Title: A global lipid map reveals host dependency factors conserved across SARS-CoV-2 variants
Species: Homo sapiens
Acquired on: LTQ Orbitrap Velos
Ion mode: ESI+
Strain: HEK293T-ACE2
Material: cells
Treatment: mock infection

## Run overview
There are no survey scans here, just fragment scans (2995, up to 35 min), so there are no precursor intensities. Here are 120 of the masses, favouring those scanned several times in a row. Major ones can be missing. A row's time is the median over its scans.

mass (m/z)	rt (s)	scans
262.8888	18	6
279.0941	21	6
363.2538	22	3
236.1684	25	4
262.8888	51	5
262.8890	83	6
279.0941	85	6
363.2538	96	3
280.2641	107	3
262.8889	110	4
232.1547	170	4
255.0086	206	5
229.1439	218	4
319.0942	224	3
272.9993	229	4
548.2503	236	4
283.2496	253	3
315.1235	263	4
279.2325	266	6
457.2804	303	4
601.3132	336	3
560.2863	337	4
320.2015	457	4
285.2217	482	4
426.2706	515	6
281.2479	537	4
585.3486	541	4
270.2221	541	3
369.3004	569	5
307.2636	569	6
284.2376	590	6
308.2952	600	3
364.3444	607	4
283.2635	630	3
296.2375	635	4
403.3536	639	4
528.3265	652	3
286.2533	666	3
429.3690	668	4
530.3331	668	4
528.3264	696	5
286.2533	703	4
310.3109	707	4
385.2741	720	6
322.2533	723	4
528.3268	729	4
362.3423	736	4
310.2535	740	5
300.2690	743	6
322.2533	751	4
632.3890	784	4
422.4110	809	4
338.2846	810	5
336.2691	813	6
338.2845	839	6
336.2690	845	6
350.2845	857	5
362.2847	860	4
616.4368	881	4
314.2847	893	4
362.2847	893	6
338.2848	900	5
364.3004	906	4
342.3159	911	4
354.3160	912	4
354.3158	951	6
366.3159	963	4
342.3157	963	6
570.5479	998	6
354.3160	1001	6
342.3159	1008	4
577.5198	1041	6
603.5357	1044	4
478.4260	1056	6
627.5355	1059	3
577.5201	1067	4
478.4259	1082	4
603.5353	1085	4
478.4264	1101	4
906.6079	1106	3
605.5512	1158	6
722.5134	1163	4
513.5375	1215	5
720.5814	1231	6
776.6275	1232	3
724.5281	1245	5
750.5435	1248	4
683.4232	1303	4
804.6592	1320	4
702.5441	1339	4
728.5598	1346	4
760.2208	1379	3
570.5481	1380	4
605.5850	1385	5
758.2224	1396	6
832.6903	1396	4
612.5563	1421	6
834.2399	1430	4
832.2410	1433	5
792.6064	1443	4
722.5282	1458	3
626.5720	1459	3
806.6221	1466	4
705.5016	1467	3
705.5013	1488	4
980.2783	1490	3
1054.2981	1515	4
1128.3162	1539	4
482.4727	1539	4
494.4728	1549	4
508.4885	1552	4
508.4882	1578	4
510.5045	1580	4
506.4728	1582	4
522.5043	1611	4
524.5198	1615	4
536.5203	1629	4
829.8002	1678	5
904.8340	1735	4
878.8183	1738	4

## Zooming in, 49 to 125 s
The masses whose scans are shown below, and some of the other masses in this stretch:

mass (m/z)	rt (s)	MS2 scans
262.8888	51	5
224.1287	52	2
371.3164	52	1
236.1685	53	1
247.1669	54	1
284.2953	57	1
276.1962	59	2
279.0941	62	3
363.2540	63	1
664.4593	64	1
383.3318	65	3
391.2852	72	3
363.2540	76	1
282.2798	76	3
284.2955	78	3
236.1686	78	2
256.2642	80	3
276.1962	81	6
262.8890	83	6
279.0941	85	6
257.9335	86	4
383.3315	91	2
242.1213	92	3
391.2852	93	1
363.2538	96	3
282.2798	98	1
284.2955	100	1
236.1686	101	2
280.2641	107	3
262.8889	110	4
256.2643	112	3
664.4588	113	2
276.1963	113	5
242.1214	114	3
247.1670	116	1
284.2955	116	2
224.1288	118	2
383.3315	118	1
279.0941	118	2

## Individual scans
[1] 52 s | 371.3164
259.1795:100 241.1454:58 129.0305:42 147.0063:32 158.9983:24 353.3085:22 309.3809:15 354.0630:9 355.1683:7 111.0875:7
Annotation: Best ion formula, uncertain: C22H43O4+. Some main peaks are unassigned, so the spectrum may be mixed.

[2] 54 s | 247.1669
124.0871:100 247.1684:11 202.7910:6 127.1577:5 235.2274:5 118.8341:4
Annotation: Best ion formula, uncertain: C12H19N6+. Confidence 0.55.
Fragment ions:
  124.0871 = C6H10N3+
  247.1684 = C12H19N6+ precursor

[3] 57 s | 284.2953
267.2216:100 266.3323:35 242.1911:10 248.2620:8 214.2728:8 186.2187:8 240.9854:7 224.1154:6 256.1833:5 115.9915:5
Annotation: Best ion formula, uncertain: C18H38NO+. Some main peaks are unassigned, so the spectrum may be mixed.

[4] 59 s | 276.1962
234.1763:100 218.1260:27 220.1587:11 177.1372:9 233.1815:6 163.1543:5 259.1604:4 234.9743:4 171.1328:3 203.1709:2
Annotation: Best ion formula, uncertain: C17H26NO2+. A better scan would help confirm this. Some main peaks are unassigned, so the spectrum may be mixed.

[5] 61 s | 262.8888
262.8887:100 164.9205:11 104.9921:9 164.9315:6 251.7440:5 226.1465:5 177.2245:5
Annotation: Reads as inorganic or metal-containing ion. A better scan would help confirm this. Confidence 0.78.

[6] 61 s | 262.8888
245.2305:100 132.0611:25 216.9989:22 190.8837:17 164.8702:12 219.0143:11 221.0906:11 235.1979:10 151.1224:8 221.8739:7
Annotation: Reads as inorganic or metal-containing ion. A better scan would help confirm this. Confidence 0.78.

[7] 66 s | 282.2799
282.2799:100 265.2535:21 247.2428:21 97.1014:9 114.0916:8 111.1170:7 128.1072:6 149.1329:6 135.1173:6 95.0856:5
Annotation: Tentatively the lipid FA 18:1 amide (C18H35NO, [M+H]+). Confidence 0.61.
Fragment ions:
  95.0856 = C7H11+
  97.1014 = C7H13+
  111.1170 = C8H15+
  114.0916 = C6H12NO+
  128.1072 = C7H14NO+
  135.1173 = C10H15+
  149.1329 = C11H17+
  247.2428 = C18H31+ loss of H2O + NH3
  265.2535 = C18H33O+ loss of NH3
  282.2799 = C18H36NO+ precursor

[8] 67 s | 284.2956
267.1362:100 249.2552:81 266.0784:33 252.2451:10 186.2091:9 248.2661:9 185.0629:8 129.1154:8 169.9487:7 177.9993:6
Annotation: Best ion formula, uncertain: C18H38NO+. Some main peaks are unassigned, so the spectrum may be mixed.

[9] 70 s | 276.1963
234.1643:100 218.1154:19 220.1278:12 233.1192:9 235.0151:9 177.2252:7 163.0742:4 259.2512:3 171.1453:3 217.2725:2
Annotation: Best ion formula, uncertain: C17H26NO2+. Some main peaks are unassigned, so the spectrum may be mixed.

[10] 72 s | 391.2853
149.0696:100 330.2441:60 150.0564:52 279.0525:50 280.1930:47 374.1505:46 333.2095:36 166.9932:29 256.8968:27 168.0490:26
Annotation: Best ion formula, uncertain: C24H39O4+. A better scan would help confirm this. Some main peaks are unassigned, so the spectrum may be mixed.

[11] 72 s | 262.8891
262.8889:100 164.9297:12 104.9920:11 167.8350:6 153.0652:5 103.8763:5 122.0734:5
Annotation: Reads as inorganic or metal-containing ion. A better scan would help confirm this. Confidence 0.78.

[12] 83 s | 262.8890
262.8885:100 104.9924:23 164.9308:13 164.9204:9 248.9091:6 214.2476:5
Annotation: Reads as inorganic or metal-containing ion. A better scan would help confirm this. Confidence 0.78.

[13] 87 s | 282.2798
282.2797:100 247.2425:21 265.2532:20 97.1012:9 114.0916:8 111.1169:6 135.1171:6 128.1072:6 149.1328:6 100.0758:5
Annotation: Tentatively the lipid FA 18:1 amide (C18H35NO, [M+H]+). Confidence 0.61.
Fragment ions:
  97.1012 = C7H13+
  100.0758 = C5H10NO+
  111.1169 = C8H15+
  114.0916 = C6H12NO+
  128.1072 = C7H14NO+
  135.1171 = C10H15+
  149.1328 = C11H17+
  247.2425 = C18H31+ loss of H2O + NH3
  265.2532 = C18H33O+ loss of NH3
  282.2797 = C18H36NO+ precursor

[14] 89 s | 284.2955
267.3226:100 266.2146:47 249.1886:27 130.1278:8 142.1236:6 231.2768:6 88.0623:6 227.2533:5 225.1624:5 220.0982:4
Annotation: Best ion formula, uncertain: C18H38NO+. Some main peaks are unassigned, so the spectrum may be mixed.

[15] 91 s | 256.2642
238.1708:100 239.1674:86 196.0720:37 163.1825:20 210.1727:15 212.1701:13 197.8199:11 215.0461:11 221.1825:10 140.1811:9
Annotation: Best ion formula, uncertain: C16H34NO+. A better scan would help confirm this. Some main peaks are unassigned, so the spectrum may be mixed.

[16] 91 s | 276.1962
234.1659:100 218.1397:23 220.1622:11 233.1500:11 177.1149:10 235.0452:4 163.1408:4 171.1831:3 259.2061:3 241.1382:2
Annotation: Best ion formula, uncertain: C17H26NO2+. A better scan would help confirm this. Some main peaks are unassigned, so the spectrum may be mixed.

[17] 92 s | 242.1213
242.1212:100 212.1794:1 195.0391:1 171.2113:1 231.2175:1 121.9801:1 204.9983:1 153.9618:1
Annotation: Best ion formula, uncertain: C12H20NO2S+. A better scan would help confirm this.

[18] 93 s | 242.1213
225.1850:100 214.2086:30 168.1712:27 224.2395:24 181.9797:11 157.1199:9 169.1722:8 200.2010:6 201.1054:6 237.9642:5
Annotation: Best ion formula, uncertain: C12H20NO2S+. A better scan would help confirm this. Some main peaks are unassigned, so the spectrum may be mixed.

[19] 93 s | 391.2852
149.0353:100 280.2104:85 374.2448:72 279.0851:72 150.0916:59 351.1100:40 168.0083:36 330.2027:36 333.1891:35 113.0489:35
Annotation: Best ion formula, uncertain: C24H39O4+. Some main peaks are unassigned, so the spectrum may be mixed.

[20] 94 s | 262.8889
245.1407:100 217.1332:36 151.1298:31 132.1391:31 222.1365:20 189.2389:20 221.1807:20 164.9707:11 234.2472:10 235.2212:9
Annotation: Formula: undetermined. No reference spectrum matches.

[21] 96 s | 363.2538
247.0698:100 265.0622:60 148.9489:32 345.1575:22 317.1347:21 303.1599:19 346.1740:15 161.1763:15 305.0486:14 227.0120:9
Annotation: Best ion formula, uncertain: C22H35O4+. A better scan would help confirm this. Some main peaks are unassigned, so the spectrum may be mixed.

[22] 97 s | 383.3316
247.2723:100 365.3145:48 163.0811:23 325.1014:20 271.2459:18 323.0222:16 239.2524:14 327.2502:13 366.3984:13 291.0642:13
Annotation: Best ion formula, uncertain: C27H43O+. A better scan would help confirm this. Some main peaks are unassigned, so the spectrum may be mixed.

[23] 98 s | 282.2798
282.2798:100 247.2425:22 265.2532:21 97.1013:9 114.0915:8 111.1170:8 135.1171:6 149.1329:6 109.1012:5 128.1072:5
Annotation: Tentatively the lipid FA 18:1 amide (C18H35NO, [M+H]+). Confidence 0.61.
Fragment ions:
  97.1013 = C7H13+
  109.1012 = C8H13+
  111.1170 = C8H15+
  114.0915 = C6H12NO+
  128.1072 = C7H14NO+
  135.1171 = C10H15+
  149.1329 = C11H17+
  247.2425 = C18H31+ loss of H2O + NH3
  265.2532 = C18H33O+ loss of NH3
  282.2798 = C18H36NO+ precursor

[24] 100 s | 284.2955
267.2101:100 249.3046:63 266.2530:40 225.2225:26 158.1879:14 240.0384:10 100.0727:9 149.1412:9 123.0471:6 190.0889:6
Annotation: Best ion formula, uncertain: C18H38NO+. Some main peaks are unassigned, so the spectrum may be mixed.

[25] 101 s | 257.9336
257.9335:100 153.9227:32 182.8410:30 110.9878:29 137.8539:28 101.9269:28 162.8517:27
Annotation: Reads as inorganic or metal-containing ion. Confidence 0.65.

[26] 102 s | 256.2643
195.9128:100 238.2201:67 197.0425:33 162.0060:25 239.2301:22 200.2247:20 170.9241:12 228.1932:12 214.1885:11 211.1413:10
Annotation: Best ion formula, uncertain: C16H34NO+. A better scan would help confirm this. Some main peaks are unassigned, so the spectrum may be mixed.

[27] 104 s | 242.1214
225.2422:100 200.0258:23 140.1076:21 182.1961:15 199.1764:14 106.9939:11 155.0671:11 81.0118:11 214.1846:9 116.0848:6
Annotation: Best ion formula, uncertain: C12H20NO2S+. A better scan would help confirm this. Some main peaks are unassigned, so the spectrum may be mixed.

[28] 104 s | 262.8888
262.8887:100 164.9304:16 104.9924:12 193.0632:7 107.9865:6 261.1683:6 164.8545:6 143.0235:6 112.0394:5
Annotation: Reads as inorganic or metal-containing ion. A better scan would help confirm this. Confidence 0.78.

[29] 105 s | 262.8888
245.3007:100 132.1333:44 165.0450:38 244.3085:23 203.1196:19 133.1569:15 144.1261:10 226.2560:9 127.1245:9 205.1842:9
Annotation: Reads as inorganic or metal-containing ion. A better scan would help confirm this. Confidence 0.78.

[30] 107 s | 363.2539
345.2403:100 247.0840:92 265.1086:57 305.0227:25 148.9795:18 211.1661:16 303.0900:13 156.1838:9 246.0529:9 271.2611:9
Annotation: Composition C22H35O4+; not identified further. A better scan would help confirm this. Some main peaks are unassigned, so the spectrum may be mixed.

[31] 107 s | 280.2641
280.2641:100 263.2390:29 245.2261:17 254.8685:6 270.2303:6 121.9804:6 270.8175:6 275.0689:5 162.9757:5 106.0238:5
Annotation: Best ion formula, uncertain: C18H34NO+.

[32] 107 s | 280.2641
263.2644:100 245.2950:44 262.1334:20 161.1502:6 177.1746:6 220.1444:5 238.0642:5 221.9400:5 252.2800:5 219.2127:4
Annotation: Best ion formula, uncertain: C18H34NO+. A better scan would help confirm this. Some main peaks are unassigned, so the spectrum may be mixed.

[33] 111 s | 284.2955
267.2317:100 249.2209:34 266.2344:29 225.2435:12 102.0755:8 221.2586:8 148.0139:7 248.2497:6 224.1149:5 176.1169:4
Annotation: Best ion formula, uncertain: C18H38NO+. Some main peaks are unassigned, so the spectrum may be mixed.

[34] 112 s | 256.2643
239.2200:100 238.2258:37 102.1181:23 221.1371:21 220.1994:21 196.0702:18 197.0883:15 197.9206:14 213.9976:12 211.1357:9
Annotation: Best ion formula, uncertain: C16H34NO+. A better scan would help confirm this. Some main peaks are unassigned, so the spectrum may be mixed.

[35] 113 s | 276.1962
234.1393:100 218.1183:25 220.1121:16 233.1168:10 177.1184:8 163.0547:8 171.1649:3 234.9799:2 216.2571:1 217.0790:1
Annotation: C17H26NO2+; most likely C17H25NO2 as [M+H]+. No structure assigned. Some main peaks are unassigned, so the spectrum may be mixed.

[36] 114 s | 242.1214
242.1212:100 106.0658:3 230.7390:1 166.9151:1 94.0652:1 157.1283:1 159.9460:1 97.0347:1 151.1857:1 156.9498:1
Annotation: C12H20NO2S+; most likely C12H19NO2S as [M+H]+. No structure assigned.

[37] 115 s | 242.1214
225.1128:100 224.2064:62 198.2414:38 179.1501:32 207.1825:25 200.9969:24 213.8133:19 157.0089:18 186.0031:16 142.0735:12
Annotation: Best ion formula, uncertain: C12H20NO2S+. A better scan would help confirm this. Some main peaks are unassigned, so the spectrum may be mixed.

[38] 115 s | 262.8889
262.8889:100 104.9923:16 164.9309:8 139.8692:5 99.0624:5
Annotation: Reads as inorganic or metal-containing ion. A better scan would help confirm this. Confidence 0.78.

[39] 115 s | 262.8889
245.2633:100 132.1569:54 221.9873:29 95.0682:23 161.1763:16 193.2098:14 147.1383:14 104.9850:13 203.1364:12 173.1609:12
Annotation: Reads as inorganic or metal-containing ion. A better scan would help confirm this. Confidence 0.78.

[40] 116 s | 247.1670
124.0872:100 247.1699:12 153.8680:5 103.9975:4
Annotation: Best ion formula, uncertain: C12H19N6+. Confidence 0.50.
Fragment ions:
  124.0872 = C6H10N3+
  247.1699 = C12H19N6+ precursor

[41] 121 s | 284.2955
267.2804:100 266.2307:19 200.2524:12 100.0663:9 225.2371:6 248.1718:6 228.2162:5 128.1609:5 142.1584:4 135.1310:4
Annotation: Best ion formula, uncertain: C18H38NO+. Some main peaks are unassigned, so the spectrum may be mixed.

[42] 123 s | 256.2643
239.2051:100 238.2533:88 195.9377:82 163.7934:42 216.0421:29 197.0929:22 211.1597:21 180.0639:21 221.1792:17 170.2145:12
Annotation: Best ion formula, uncertain: C16H34NO+. A better scan would help confirm this. Some main peaks are unassigned, so the spectrum may be mixed.

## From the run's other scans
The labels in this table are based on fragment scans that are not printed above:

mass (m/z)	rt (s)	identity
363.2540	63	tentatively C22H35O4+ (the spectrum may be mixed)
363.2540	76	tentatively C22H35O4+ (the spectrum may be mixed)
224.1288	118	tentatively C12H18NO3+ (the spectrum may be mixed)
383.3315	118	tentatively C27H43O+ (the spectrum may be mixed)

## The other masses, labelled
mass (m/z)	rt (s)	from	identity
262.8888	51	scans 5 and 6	probably an inorganic or metal-containing ion
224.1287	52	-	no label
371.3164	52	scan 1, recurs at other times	tentatively C22H43O4+ (the spectrum may be mixed) (perhaps background, or a peak's tail)
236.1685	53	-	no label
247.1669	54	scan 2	tentatively C12H19N6+
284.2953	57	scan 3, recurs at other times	tentatively C18H38NO+ (the spectrum may be mixed) (perhaps background, or a peak's tail)
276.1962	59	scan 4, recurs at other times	tentatively C17H26NO2+ (the spectrum may be mixed) (perhaps background, or a peak's tail)
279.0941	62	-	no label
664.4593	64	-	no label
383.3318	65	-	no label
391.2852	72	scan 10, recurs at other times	tentatively C24H39O4+ (the spectrum may be mixed) (perhaps background, or a peak's tail)
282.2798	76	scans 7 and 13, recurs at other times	tentatively FA 18:1 amide, C18H35NO [M+H]+, usually a lab contaminant (perhaps background, or a peak's tail)
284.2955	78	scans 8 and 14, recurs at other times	tentatively C18H38NO+ (the spectrum may be mixed) (perhaps background, or a peak's tail)
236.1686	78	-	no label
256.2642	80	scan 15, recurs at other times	tentatively C16H34NO+ (the spectrum may be mixed) (perhaps background, or a peak's tail)
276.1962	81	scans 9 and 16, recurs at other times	tentatively C17H26NO2+ (the spectrum may be mixed) (perhaps background, or a peak's tail)
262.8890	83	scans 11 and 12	probably an inorganic or metal-containing ion
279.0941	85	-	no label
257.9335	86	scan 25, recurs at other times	probably an inorganic or metal-containing ion (perhaps background, or a peak's tail)
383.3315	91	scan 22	tentatively C27H43O+ (the spectrum may be mixed)
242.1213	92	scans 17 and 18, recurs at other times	tentatively C12H20NO2S+ (perhaps background, or a peak's tail)
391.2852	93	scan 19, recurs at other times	tentatively C24H39O4+ (the spectrum may be mixed) (perhaps background, or a peak's tail)
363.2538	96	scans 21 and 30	tentatively C22H35O4+ (the spectrum may be mixed)
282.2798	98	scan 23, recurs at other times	tentatively FA 18:1 amide, C18H35NO [M+H]+, usually a lab contaminant (perhaps background, or a peak's tail)
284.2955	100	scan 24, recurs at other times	tentatively C18H38NO+ (the spectrum may be mixed) (perhaps background, or a peak's tail)
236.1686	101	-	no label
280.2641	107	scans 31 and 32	tentatively C18H34NO+
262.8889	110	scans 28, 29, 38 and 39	probably an inorganic or metal-containing ion
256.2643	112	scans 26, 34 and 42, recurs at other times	tentatively C16H34NO+ (the spectrum may be mixed) (perhaps background, or a peak's tail)
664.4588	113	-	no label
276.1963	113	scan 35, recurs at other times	probably C17H25NO2 [M+H]+ (the spectrum may be mixed) (perhaps background, or a peak's tail)
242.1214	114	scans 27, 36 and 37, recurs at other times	probably C12H19NO2S [M+H]+ (perhaps background, or a peak's tail)
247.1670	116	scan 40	tentatively C12H19N6+
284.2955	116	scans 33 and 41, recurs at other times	tentatively C18H38NO+ (the spectrum may be mixed) (perhaps background, or a peak's tail)
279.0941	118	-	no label